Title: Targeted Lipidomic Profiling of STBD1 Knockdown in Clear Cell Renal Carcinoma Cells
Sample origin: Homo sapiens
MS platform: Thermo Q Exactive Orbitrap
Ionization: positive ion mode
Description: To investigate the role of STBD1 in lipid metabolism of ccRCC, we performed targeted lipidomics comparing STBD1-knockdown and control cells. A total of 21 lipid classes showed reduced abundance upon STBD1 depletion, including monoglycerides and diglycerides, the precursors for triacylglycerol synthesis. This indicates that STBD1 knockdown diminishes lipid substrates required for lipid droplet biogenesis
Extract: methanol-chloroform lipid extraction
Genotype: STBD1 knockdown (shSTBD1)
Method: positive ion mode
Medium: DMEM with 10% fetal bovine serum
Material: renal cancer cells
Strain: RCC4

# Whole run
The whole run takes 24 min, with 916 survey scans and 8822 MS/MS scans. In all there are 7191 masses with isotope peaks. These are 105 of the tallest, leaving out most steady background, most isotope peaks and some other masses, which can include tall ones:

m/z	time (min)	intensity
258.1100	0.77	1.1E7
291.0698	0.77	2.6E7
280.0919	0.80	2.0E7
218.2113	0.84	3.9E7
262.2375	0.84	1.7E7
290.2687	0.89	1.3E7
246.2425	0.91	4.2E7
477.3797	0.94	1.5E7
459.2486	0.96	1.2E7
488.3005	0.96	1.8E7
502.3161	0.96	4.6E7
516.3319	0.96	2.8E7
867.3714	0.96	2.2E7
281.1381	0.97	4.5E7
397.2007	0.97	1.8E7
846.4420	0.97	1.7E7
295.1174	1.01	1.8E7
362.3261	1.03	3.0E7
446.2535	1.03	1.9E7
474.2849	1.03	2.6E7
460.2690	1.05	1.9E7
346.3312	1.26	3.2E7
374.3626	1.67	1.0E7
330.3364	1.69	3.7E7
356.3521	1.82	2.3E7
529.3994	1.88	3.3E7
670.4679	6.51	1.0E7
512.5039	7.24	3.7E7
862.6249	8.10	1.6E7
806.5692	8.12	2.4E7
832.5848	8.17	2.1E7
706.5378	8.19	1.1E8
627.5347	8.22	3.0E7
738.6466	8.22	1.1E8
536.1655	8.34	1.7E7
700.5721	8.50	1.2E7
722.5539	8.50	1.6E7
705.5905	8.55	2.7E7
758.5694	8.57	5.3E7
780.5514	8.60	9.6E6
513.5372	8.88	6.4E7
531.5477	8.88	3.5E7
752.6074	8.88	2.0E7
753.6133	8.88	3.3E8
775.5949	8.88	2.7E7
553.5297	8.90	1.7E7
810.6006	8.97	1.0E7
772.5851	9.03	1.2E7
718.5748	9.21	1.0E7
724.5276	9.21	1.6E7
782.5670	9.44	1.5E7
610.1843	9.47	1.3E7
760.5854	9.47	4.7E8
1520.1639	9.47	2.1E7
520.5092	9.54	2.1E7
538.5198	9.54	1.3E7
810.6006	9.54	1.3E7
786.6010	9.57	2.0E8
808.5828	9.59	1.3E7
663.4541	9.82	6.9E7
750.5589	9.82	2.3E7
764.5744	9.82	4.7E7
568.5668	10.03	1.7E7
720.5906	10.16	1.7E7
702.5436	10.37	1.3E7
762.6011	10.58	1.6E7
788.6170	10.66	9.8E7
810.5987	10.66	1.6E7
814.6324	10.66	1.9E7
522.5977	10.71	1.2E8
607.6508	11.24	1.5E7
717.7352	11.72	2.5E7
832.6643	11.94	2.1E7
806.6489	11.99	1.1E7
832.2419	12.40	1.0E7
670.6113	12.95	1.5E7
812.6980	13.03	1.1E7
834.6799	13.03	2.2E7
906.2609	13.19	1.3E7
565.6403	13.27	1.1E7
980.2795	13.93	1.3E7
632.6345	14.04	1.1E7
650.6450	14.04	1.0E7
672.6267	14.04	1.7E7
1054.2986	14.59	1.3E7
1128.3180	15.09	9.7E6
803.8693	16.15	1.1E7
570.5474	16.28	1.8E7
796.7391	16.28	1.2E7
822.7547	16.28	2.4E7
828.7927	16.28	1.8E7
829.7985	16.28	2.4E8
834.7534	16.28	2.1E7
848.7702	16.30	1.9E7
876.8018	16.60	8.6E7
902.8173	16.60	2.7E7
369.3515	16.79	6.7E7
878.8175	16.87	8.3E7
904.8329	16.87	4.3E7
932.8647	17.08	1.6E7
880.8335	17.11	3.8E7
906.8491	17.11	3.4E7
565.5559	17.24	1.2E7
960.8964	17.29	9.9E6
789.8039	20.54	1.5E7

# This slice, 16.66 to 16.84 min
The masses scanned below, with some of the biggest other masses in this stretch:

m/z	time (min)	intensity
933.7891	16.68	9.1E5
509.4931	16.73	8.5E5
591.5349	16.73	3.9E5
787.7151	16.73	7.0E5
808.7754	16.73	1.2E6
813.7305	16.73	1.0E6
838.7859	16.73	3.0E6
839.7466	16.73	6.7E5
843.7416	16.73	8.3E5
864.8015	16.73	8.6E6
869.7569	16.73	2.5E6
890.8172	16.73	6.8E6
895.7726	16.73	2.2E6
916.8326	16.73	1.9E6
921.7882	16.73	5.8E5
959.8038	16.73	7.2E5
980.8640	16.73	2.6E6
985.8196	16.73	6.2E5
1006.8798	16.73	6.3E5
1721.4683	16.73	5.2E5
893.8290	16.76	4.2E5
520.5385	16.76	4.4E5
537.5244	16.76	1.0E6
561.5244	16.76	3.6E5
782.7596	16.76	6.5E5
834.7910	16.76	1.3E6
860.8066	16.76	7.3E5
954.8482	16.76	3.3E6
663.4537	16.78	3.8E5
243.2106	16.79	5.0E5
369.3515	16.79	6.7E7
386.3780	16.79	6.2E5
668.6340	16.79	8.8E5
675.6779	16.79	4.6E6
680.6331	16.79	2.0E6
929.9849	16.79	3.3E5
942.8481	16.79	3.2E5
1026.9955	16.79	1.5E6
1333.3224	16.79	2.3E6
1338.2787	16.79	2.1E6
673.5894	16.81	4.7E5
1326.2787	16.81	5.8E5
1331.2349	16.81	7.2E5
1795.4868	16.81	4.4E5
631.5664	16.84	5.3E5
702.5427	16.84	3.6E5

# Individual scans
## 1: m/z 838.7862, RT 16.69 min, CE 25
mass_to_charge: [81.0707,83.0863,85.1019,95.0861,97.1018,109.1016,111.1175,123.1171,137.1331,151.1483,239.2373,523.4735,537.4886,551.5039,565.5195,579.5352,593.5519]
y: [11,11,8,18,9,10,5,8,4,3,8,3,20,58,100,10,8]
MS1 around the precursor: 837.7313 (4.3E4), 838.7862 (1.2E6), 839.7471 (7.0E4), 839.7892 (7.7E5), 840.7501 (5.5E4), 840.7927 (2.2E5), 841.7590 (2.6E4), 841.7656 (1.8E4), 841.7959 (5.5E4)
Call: Level 3: TG 49:0 | C52H100O6 | [M+NH4]+.
Peak assignments:
593.5519: C38H73O4+
537.4886: C34H65O4+
239.2373: C16H31O+
137.1331: C10H17+
123.1171: C9H15+
111.1175: C8H15+
109.1016: C8H13+
97.1018: C7H13+
95.0861: C7H11+
85.1019: C6H13+
83.0863: C6H11+
81.0707: C6H9+

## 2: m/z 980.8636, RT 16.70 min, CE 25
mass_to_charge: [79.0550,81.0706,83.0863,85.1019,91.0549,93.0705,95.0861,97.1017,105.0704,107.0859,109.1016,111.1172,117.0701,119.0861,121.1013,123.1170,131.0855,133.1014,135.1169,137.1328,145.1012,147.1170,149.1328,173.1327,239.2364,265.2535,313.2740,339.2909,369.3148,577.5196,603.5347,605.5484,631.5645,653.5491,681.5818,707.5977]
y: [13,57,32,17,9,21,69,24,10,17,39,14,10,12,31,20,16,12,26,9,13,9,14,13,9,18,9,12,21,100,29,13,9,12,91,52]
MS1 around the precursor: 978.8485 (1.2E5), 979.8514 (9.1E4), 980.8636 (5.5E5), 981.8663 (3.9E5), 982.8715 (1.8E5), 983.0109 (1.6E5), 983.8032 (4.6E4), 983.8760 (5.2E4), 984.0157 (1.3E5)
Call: Lipid: TG 60:6 (C63H110O6, [M+NH4]+).
Peak assignments:
339.2909: C21H39O3+
265.2535: C18H33O+
173.1327: C13H17+
149.1328: C11H17+
147.1170: C11H15+
145.1012: C11H13+
137.1328: C10H17+
135.1169: C10H15+
133.1014: C10H13+
131.0855: C10H11+
123.1170: C9H15+
121.1013: C9H13+
119.0861: C9H11+
117.0701: C9H9+
111.1172: C8H15+
109.1016: C8H13+
107.0859: C8H11+
105.0704: C8H9+
97.1017: C7H13+
95.0861: C7H11+
93.0705: C7H9+
91.0549: C7H7+
85.1019: C6H13+
83.0863: C6H11+
81.0706: C6H9+
79.0550: C6H7+

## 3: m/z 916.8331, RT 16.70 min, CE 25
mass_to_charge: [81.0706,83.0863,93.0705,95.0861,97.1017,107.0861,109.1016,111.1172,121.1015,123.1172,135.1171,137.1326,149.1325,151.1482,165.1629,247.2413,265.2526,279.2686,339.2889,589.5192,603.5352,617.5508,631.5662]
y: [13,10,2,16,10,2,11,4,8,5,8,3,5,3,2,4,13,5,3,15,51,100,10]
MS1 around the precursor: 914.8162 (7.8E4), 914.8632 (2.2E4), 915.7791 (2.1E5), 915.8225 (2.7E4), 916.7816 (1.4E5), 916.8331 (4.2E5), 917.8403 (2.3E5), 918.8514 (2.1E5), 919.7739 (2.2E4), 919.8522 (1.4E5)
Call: Level 3: TG 55:3 | C58H106O6 | [M+NH4]+.
Peak assignments:
279.2686: C19H35O+
149.1325: C11H17+
135.1171: C10H15+
123.1172: C9H15+
121.1015: C9H13+
111.1172: C8H15+
109.1016: C8H13+
97.1017: C7H13+
95.0861: C7H11+
83.0863: C6H11+
81.0706: C6H9+

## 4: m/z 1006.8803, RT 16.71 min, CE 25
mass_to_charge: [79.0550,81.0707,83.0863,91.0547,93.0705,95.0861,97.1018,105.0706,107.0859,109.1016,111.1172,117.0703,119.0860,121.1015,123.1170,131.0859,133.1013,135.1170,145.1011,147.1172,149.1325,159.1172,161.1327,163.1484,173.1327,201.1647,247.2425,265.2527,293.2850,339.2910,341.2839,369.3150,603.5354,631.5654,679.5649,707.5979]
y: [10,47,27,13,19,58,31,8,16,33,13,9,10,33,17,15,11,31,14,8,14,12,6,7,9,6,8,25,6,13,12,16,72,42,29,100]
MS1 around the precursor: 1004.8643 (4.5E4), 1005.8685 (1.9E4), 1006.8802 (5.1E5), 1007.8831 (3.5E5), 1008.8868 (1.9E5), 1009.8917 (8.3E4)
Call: [M+NH4]+ of TG 62:7, C65H112O6 (rule-based lipid annotation). Sum composition; the individual chains are not resolved.
Peak assignments:
339.2910: C21H39O3+
293.2850: C20H37O+
247.2425: C18H31+
201.1647: C15H21+
173.1327: C13H17+
163.1484: C12H19+
161.1327: C12H17+
159.1172: C12H15+
149.1325: C11H17+
147.1172: C11H15+
145.1011: C11H13+
135.1170: C10H15+
133.1013: C10H13+
131.0859: C10H11+
123.1170: C9H15+
121.1015: C9H13+
119.0860: C9H11+
117.0703: C9H9+
111.1172: C8H15+
109.1016: C8H13+
107.0859: C8H11+
105.0706: C8H9+
97.1018: C7H13+
95.0861: C7H11+
93.0705: C7H9+
91.0547: C7H7+
83.0863: C6H11+
81.0707: C6H9+
79.0550: C6H7+

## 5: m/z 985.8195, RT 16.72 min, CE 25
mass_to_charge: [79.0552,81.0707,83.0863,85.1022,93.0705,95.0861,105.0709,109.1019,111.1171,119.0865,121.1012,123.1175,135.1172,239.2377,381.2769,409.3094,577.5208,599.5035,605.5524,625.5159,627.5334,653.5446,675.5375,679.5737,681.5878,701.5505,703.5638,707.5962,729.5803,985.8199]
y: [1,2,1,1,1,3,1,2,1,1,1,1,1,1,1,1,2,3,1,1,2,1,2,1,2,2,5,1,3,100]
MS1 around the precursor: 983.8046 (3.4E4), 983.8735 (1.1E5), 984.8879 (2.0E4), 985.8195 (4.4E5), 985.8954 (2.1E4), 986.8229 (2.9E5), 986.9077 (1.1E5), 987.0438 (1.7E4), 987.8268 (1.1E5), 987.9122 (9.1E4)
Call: Appears at about the same time as scan 2, and together they fit one molecule, C63H110O6, as [M+NH4]+ there and [M+Na]+ here. So this ion is probably C63H110NaO6+.
Peak assignments:
985.8199: C63H110NaO6+ precursor
729.5803: C47H78NaO4+
707.5962: C45H80NaO4+
701.5505: C45H74NaO4+
627.5334: C39H72NaO4+
599.5035: C37H68NaO4+
409.3094: C26H42NaO2+
381.2769: C24H38NaO2+
239.2377: C16H31O+
135.1172: C10H15+
123.1175: C9H15+
121.1012: C9H13+
119.0865: C9H11+
111.1171: C8H15+
109.1019: C8H13+
105.0709: C8H9+
95.0861: C7H11+
93.0705: C7H9+
85.1022: C6H13+
83.0863: C6H11+
81.0707: C6H9+
79.0552: C6H7+

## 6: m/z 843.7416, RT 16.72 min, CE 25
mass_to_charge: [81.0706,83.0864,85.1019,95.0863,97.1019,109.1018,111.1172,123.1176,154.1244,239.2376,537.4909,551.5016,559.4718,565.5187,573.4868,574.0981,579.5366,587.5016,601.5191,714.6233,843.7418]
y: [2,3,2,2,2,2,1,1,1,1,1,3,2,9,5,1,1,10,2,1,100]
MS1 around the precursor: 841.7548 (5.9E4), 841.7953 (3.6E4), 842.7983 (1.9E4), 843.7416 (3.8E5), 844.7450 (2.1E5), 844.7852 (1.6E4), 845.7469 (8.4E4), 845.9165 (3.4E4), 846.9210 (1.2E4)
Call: Comes out with scan 1, and the two masses fit one molecule, C52H100O6, as [M+NH4]+ there and [M+Na]+ here. That would make the ion C52H100NaO6+.
Peak assignments:
843.7418: C52H100NaO6+ precursor
601.5191: C37H70NaO4+
573.4868: C35H66NaO4+
565.5187: C34H70NaO4+
559.4718: C34H64NaO4+
537.4909: C34H65O4+
239.2376: C16H31O+
123.1176: C9H15+
111.1172: C8H15+
109.1018: C8H13+
97.1019: C7H13+
95.0863: C7H11+
85.1019: C6H13+
83.0864: C6H11+
81.0706: C6H9+

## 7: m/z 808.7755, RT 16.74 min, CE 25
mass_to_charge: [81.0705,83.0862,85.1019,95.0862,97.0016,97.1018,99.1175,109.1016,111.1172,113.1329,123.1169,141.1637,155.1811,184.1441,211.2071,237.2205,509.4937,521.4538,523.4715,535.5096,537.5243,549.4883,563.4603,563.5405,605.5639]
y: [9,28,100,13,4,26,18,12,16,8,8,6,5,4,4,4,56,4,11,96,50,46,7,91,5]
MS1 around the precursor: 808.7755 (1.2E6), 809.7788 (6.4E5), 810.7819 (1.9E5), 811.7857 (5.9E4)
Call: Lipid TG O-48:1 (C51H98O5, [M+NH4]+), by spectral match. Only the total of carbons and double bonds is known.
Peak assignments:
535.5096: C35H67O3+
509.4937: C33H65O3+
211.2071: C14H27O+
155.1811: C11H23+
141.1637: C10H21+
123.1169: C9H15+
113.1329: C8H17+
111.1172: C8H15+
109.1016: C8H13+
99.1175: C7H15+
97.1018: C7H13+
95.0862: C7H11+
85.1019: C6H13+
83.0862: C6H11+
81.0705: C6H9+

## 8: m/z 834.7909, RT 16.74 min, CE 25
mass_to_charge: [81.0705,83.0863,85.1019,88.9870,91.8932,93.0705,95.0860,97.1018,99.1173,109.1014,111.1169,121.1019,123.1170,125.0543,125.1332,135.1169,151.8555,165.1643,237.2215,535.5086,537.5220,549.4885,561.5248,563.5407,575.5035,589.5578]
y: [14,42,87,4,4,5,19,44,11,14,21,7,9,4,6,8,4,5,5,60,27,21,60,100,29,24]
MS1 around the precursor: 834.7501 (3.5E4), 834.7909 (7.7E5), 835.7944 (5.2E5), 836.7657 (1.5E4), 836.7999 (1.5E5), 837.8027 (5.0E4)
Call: Likely formula C53H100O5 ([M+NH4]+, ion C53H104NO5+). (p = 0.99).
Peak assignments:
589.5578: C39H73O3+
563.5407: C37H71O3+
549.4885: C35H65O4+
165.1643: C12H21+
135.1169: C10H15+
125.1332: C9H17+
123.1170: C9H15+
121.1019: C9H13+
111.1169: C8H15+
109.1014: C8H13+
99.1173: C7H15+
97.1018: C7H13+
95.0860: C7H11+
93.0705: C7H9+
85.1019: C6H13+
83.0863: C6H11+
81.0705: C6H9+

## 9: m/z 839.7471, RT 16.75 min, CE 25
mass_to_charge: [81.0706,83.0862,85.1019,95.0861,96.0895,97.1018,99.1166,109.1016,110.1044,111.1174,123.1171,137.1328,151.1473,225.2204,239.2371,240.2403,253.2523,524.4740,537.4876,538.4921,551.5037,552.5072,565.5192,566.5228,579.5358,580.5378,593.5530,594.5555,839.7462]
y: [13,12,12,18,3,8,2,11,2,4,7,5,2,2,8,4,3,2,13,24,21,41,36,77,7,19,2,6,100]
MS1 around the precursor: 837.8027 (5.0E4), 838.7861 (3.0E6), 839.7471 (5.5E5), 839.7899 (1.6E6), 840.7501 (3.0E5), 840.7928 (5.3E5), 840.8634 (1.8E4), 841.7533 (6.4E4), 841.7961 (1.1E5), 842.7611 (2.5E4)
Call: Appears at about the same time as scan 8, and together they fit one molecule, C53H100O5, as [M+NH4]+ there and [M+Na]+ here. So this ion is probably C53H100NaO5+.

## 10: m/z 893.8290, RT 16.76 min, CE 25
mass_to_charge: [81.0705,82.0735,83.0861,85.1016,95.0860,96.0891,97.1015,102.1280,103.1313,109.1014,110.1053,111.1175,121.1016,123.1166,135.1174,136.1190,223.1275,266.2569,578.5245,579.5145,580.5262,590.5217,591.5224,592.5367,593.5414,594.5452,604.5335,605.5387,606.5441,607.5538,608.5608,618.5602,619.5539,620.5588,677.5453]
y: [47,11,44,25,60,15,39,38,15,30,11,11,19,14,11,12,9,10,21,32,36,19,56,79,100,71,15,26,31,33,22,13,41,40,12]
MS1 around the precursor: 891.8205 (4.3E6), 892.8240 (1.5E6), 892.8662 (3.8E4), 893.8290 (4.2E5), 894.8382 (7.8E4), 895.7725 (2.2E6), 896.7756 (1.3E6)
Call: Ion formula C55H109N2O6+; adduct and structure open. This ion alone may not settle the call.

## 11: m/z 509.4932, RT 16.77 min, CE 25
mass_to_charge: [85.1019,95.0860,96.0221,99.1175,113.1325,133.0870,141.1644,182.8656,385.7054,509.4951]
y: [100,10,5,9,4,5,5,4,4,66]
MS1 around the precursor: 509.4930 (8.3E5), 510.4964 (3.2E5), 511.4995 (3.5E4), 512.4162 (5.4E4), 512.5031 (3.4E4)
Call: Comes out with scan 7, which has this ion among its fragments, so it may be a piece formed before the scan. Going by this scan only: Best ion formula, uncertain: C33H65O3+. Possibly formed in the source. (p = 0.65).
Peak assignments:
509.4951: C33H65O3+ precursor
141.1644: C10H21+
113.1325: C8H17+
99.1175: C7H15+
95.0860: C7H11+
85.1019: C6H13+

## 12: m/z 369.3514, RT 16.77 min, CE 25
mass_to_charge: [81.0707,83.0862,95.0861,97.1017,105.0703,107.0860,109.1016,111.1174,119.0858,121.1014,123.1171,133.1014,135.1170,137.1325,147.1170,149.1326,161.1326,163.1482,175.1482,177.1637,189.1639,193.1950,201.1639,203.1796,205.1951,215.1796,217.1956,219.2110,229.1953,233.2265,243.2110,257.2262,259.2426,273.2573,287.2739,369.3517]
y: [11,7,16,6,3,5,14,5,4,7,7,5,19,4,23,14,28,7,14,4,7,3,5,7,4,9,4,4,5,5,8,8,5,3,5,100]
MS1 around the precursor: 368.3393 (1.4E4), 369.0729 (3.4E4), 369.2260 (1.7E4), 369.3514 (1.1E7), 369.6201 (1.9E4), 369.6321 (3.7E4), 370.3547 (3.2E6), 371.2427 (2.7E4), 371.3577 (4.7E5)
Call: [M+H-2H2O]+ of C27H48O2; a weak lead is 5-beta-cholestan-3-beta,6-beta-diol, CC(C)CCCC(C)C1CCC2C3CC(O)C4CC(O)CCC4(C)C3CCC12C or something close to it. (p = 0.68). Likely class: Steroids and steroid derivatives.
Peak assignments:
369.3517: C27H45+ precursor
287.2739: C21H35+ (loss of C6H10)
259.2426: C19H31+
243.2110: C18H27+
229.1953: C17H25+
219.2110: C16H27+
217.1956: C16H25+
215.1796: C16H23+
203.1796: C15H23+
201.1639: C15H21+
189.1639: C14H21+
177.1637: C13H21+
175.1482: C13H19+
163.1482: C12H19+
161.1326: C12H17+
149.1326: C11H17+
147.1170: C11H15+
137.1325: C10H17+
135.1170: C10H15+
133.1014: C10H13+
123.1171: C9H15+
121.1014: C9H13+
119.0858: C9H11+
111.1174: C8H15+
109.1016: C8H13+
107.0860: C8H11+
105.0703: C8H9+
97.1017: C7H13+
95.0861: C7H11+
83.0862: C6H11+
81.0707: C6H9+

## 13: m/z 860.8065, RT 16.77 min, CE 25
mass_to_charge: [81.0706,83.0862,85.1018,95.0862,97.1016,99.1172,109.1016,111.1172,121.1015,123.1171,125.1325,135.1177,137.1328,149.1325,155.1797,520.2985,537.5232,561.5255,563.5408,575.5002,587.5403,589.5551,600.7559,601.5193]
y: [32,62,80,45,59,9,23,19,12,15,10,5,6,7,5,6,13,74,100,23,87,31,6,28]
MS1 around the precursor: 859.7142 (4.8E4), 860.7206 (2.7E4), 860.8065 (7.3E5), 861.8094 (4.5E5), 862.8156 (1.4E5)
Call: Likely formula C55H102O5 ([M+NH4]+, ion C55H106NO5+). (p = 0.94). Likely class: Glycerolipids.
Peak assignments:
563.5408: C37H71O3+
561.5255: C37H69O3+
155.1797: C11H23+
149.1325: C11H17+
137.1328: C10H17+
135.1177: C10H15+
125.1325: C9H17+
123.1171: C9H15+
121.1015: C9H13+
111.1172: C8H15+
109.1016: C8H13+
99.1172: C7H15+
97.1016: C7H13+
95.0862: C7H11+
85.1018: C6H13+
83.0862: C6H11+
81.0706: C6H9+

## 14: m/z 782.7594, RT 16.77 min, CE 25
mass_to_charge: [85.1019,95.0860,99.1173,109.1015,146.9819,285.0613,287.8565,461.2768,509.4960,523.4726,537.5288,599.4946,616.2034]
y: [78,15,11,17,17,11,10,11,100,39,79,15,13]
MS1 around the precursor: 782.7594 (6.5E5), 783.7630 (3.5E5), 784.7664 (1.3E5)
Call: C49H96O5, [M+NH4]+: TG O-46:0 or an isomer (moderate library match).
Peak assignments:
537.5288: C35H69O3+
509.4960: C33H65O3+
99.1173: C7H15+
95.0860: C7H11+
85.1019: C6H13+

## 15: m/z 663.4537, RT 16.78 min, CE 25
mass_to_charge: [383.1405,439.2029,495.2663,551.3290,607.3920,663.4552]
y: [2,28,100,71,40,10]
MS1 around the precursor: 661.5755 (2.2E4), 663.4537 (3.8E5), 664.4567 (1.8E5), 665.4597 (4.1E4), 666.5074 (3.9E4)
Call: [M+H]+ of C42H63O4P, probably Tris(2,4-di-tert-butylphenyl)phosphate, CC(C)(C)c1ccc(OP(=O)(Oc2ccc(C(C)(C)C)cc2C(C)(C)C)Oc2ccc(C(C)(C)C)cc2C(C)(C)C)c(C(C)(C)C)c1.

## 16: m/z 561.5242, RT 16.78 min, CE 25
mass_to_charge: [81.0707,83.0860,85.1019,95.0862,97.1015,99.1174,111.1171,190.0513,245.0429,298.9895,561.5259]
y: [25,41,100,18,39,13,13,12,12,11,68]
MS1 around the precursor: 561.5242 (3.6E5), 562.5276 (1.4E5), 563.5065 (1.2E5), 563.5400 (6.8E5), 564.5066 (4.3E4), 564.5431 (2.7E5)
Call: Elutes with scan 13, whose fragments include this mass, so it may be a piece broken off in the ion source. From this scan alone: Best ion formula, uncertain: C37H69O3+. (p = 0.50).
Peak assignments:
561.5259: C37H69O3+ precursor
111.1171: C8H15+
99.1174: C7H15+
97.1015: C7H13+
95.0862: C7H11+
85.1019: C6H13+
83.0860: C6H11+
81.0707: C6H9+

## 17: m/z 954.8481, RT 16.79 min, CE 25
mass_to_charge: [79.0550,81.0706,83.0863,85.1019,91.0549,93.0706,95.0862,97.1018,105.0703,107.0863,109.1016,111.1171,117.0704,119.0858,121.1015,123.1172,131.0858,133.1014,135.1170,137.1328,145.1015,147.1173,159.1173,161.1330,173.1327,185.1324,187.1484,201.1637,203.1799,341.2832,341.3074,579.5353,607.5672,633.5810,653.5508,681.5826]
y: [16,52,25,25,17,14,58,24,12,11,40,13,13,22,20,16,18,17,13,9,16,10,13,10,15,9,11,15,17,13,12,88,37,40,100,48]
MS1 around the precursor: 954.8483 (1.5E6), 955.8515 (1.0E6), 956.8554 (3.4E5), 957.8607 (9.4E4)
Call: Lipid: TG 58:5 (C61H108O6, [M+NH4]+).
Peak assignments:
681.5826: C45H77O4+
607.5672: C39H75O4+
341.3074: C21H41O3+
203.1799: C15H23+
187.1484: C14H19+
173.1327: C13H17+
161.1330: C12H17+
159.1173: C12H15+
147.1173: C11H15+
145.1015: C11H13+
137.1328: C10H17+
135.1170: C10H15+
133.1014: C10H13+
131.0858: C10H11+
123.1172: C9H15+
121.1015: C9H13+
119.0858: C9H11+
117.0704: C9H9+
111.1171: C8H15+
109.1016: C8H13+
107.0863: C8H11+
105.0703: C8H9+
97.1018: C7H13+
95.0862: C7H11+
93.0706: C7H9+
91.0549: C7H7+
85.1019: C6H13+
83.0863: C6H11+
81.0706: C6H9+
79.0550: C6H7+

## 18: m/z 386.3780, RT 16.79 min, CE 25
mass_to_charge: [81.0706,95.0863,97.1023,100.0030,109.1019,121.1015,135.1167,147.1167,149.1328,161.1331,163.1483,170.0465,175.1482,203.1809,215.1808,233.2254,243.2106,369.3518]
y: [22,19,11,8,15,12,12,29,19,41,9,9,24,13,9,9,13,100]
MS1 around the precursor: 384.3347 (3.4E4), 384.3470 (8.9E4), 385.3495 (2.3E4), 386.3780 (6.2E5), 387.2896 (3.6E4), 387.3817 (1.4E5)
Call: Ion formula C27H48N+; adduct and structure open. (p = 1.00). Likely class: Steroids and steroid derivatives.
Peak assignments:
215.1808: C16H23+
203.1809: C15H23+
175.1482: C13H19+
163.1483: C12H19+
161.1331: C12H17+
149.1328: C11H17+
147.1167: C11H15+
135.1167: C10H15+
121.1015: C9H13+
109.1019: C8H13+
97.1023: C7H13+
95.0863: C7H11+
81.0706: C6H9+

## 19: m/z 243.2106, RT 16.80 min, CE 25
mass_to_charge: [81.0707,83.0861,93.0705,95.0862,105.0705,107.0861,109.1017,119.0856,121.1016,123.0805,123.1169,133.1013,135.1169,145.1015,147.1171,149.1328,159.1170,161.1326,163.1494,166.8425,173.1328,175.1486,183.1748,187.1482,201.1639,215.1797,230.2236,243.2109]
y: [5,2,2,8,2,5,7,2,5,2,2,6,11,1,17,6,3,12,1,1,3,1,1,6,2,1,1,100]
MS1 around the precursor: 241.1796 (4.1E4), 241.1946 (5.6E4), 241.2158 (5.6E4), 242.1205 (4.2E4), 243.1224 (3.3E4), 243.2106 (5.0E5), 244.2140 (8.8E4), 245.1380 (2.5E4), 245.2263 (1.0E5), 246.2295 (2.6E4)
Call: Elutes with scan 12, which has this ion among its fragments, so it may be a piece broken off in the ion source. Without that clue: Ion formula C18H27+; adduct and structure open. (p = 1.00).
Peak assignments:
243.2109: C18H27+ precursor
215.1797: C16H23+ (loss of C2H4)
201.1639: C15H21+ (loss of C3H6)
187.1482: C14H19+ (loss of C4H8)
175.1486: C13H19+ (loss of C5H8)
173.1328: C13H17+ (loss of C5H10)
163.1494: C12H19+ (loss of C6H8)
161.1326: C12H17+ (loss of C6H10)
159.1170: C12H15+ (loss of C6H12)
149.1328: C11H17+ (loss of C7H10)
147.1171: C11H15+ (loss of C7H12)
145.1015: C11H13+ (loss of C7H14)
135.1169: C10H15+
133.1013: C10H13+
123.1169: C9H15+
121.1016: C9H13+
119.0856: C9H11+
109.1017: C8H13+
107.0861: C8H11+
105.0705: C8H9+
95.0862: C7H11+
93.0705: C7H9+
83.0861: C6H11+
81.0707: C6H9+

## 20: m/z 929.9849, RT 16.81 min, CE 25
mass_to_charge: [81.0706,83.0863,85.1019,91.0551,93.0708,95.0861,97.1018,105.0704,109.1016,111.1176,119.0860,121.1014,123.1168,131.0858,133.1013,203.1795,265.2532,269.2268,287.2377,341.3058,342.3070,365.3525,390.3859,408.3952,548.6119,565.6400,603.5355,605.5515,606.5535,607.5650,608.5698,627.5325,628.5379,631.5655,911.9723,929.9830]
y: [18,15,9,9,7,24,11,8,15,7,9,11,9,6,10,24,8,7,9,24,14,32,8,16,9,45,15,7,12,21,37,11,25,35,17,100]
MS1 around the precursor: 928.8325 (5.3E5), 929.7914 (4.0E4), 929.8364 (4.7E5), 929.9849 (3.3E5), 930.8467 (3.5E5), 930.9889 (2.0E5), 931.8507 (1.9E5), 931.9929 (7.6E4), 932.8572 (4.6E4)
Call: Small ions: 133.1013 C10H13+, 131.0858 C10H11+, 121.1014 C9H13+, 119.0860 C9H11+, 111.1176 C8H15+, 109.1016 C8H13+, 105.0704 C8H9+, 97.1018 C7H13+, 95.0861 C7H11+, 93.0708 C7H9+, 91.0551 C7H7+, 85.1019 C6H13+, 83.0863 C6H11+, 81.0706 C6H9+. Commonly read as 91.0551 (benzyl or tropylium), though other structures fit. No formula scored well. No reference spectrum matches. The spectrum may be mixed.

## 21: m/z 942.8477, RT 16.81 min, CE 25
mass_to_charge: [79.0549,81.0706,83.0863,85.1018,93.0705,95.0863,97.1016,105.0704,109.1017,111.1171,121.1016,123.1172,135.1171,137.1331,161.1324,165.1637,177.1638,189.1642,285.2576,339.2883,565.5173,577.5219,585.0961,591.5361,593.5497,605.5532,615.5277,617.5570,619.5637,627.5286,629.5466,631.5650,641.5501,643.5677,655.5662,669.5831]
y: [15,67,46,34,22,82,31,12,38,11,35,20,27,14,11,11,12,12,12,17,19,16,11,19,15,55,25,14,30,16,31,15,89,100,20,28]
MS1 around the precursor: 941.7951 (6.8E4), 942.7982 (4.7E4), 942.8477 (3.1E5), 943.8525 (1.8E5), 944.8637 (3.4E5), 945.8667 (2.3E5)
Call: Lipid: TG 57:4 (C60H108O6, [M+NH4]+).
Peak assignments:
669.5831: C44H77O4+
643.5677: C42H75O4+
605.5532: C39H73O4+
591.5361: C38H71O4+
577.5219: C37H69O4+
189.1642: C14H21+
177.1638: C13H21+
165.1637: C12H21+
161.1324: C12H17+
137.1331: C10H17+
135.1171: C10H15+
123.1172: C9H15+
121.1016: C9H13+
111.1171: C8H15+
109.1017: C8H13+
105.0704: C8H9+
97.1016: C7H13+
95.0863: C7H11+
93.0705: C7H9+
85.1018: C6H13+
83.0863: C6H11+
81.0706: C6H9+
79.0549: C6H7+

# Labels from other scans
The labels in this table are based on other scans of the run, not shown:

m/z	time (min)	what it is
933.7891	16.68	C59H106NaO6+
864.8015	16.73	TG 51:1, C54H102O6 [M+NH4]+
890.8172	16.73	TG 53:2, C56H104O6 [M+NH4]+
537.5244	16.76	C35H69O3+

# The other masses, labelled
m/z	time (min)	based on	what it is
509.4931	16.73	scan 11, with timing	C33H65O3+, probably an in-source fragment of the molecule that gives 808.7754 (putatively TG O-48:1)
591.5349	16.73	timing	probably an in-source fragment of the molecule that gives 942.8481 (TG 57:4)
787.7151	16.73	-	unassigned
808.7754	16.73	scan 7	putatively TG O-48:1, C51H98O5 [M+NH4]+
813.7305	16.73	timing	probably [M+Na]+ of the molecule that gives 808.7754 (putatively TG O-48:1)
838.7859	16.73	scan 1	TG 49:0, C52H100O6 [M+NH4]+
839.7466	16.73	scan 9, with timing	probably [M+Na]+ of the molecule that gives 834.7910 (C53H100O5)
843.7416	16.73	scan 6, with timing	probably [M+Na]+ of the molecule that gives 838.7859 (TG 49:0)
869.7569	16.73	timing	probably [M+Na]+ of the molecule that gives 864.8015 (TG 51:1)
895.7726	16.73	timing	probably [M+Na]+ of the molecule that gives 890.8172 (TG 53:2)
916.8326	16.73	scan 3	TG 55:3, C58H106O6 [M+NH4]+
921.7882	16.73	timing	probably [M+Na]+ of the molecule that gives 916.8326 (TG 55:3)
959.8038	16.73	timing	probably [M+Na]+ of the molecule that gives 954.8482 (TG 58:5)
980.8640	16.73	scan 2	TG 60:6, C63H110O6 [M+NH4]+
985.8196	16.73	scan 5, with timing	probably [M+Na]+ of the molecule that gives 980.8640 (TG 60:6)
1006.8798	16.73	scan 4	TG 62:7, C65H112O6 [M+NH4]+
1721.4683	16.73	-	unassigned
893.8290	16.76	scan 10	probably C55H109N2O6+
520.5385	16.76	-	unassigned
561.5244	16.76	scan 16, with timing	C37H69O3+, probably an in-source fragment of the molecule that gives 860.8066 (C55H102O5)
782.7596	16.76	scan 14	tentatively TG O-46:0 or an isomer, C49H96O5 [M+NH4]+
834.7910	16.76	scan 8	probably C53H100O5 [M+NH4]+
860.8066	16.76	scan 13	probably C55H102O5 [M+NH4]+
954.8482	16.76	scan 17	TG 58:5, C61H108O6 [M+NH4]+
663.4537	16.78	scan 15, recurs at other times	likely Tris(2,4-di-tert-butylphenyl)phosphate, C42H63O4P [M+H]+, usually a lab contaminant (perhaps background, or a peak's tail)
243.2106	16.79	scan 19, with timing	C18H27+, probably an in-source fragment of the molecule that gives 369.3515 (tentatively 5-beta-cholestan-3-beta,6-beta-diol or an isomer)
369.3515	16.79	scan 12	tentatively 5-beta-cholestan-3-beta,6-beta-diol or an isomer, C27H48O2 [M+H-2H2O]+
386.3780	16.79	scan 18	C27H48N+
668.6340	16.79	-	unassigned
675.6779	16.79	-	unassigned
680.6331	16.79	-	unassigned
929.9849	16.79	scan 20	unassigned
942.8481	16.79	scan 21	TG 57:4, C60H108O6 [M+NH4]+
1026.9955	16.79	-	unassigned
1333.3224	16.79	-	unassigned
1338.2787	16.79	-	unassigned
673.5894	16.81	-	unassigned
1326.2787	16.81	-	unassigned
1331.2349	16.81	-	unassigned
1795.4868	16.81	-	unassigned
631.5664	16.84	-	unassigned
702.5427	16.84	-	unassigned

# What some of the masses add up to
- At 16.73 min, 2 masses probably come from one molecule, TG 49:0 (C52H100O6): 838.7859 [M+NH4]+ and 843.7416 [M+Na]+.
- At 16.73 min, 2 masses probably come from one molecule, TG 60:6 (C63H110O6): 980.8640 [M+NH4]+ and 985.8196 [M+Na]+.
- At 16.73 min, 2 masses probably come from one molecule, TG 55:3 (C58H106O6): 916.8326 [M+NH4]+ and 921.7882 [M+Na]+.
- At 16.73 min, 3 masses probably come from one molecule, putatively TG O-48:1 (C51H98O5): 808.7754 [M+NH4]+, 813.7305 [M+Na]+ and 509.4931 fragment.
- At 16.73 min, 2 masses probably come from one molecule, TG 51:1 (C54H102O6): 864.8015 [M+NH4]+ and 869.7569 [M+Na]+.
- At 16.73 min, 2 masses probably come from one molecule, TG 53:2 (C56H104O6): 890.8172 [M+NH4]+ and 895.7726 [M+Na]+.
- At 16.76 min, 2 masses probably come from one molecule, TG 58:5 (C61H108O6): 954.8482 [M+NH4]+ and 959.8038 [M+Na]+.
- At 16.76 min, 2 masses probably come from one molecule, C53H100O5: 834.7910 [M+NH4]+ and 839.7466 [M+Na]+.
- At 16.76 min, 2 masses probably come from one molecule, C55H102O5: 860.8066 [M+NH4]+ and 561.5244 fragment.
- At 16.79 min, 2 masses probably come from one molecule, TG 57:4 (C60H108O6): 942.8481 [M+NH4]+ and 591.5349 fragment.
- At 16.79 min, 2 masses probably come from one molecule, tentatively 5-beta-cholestan-3-beta,6-beta-diol or an isomer (C27H48O2): 369.3515 [M+H-2H2O]+ and 243.2106 fragment.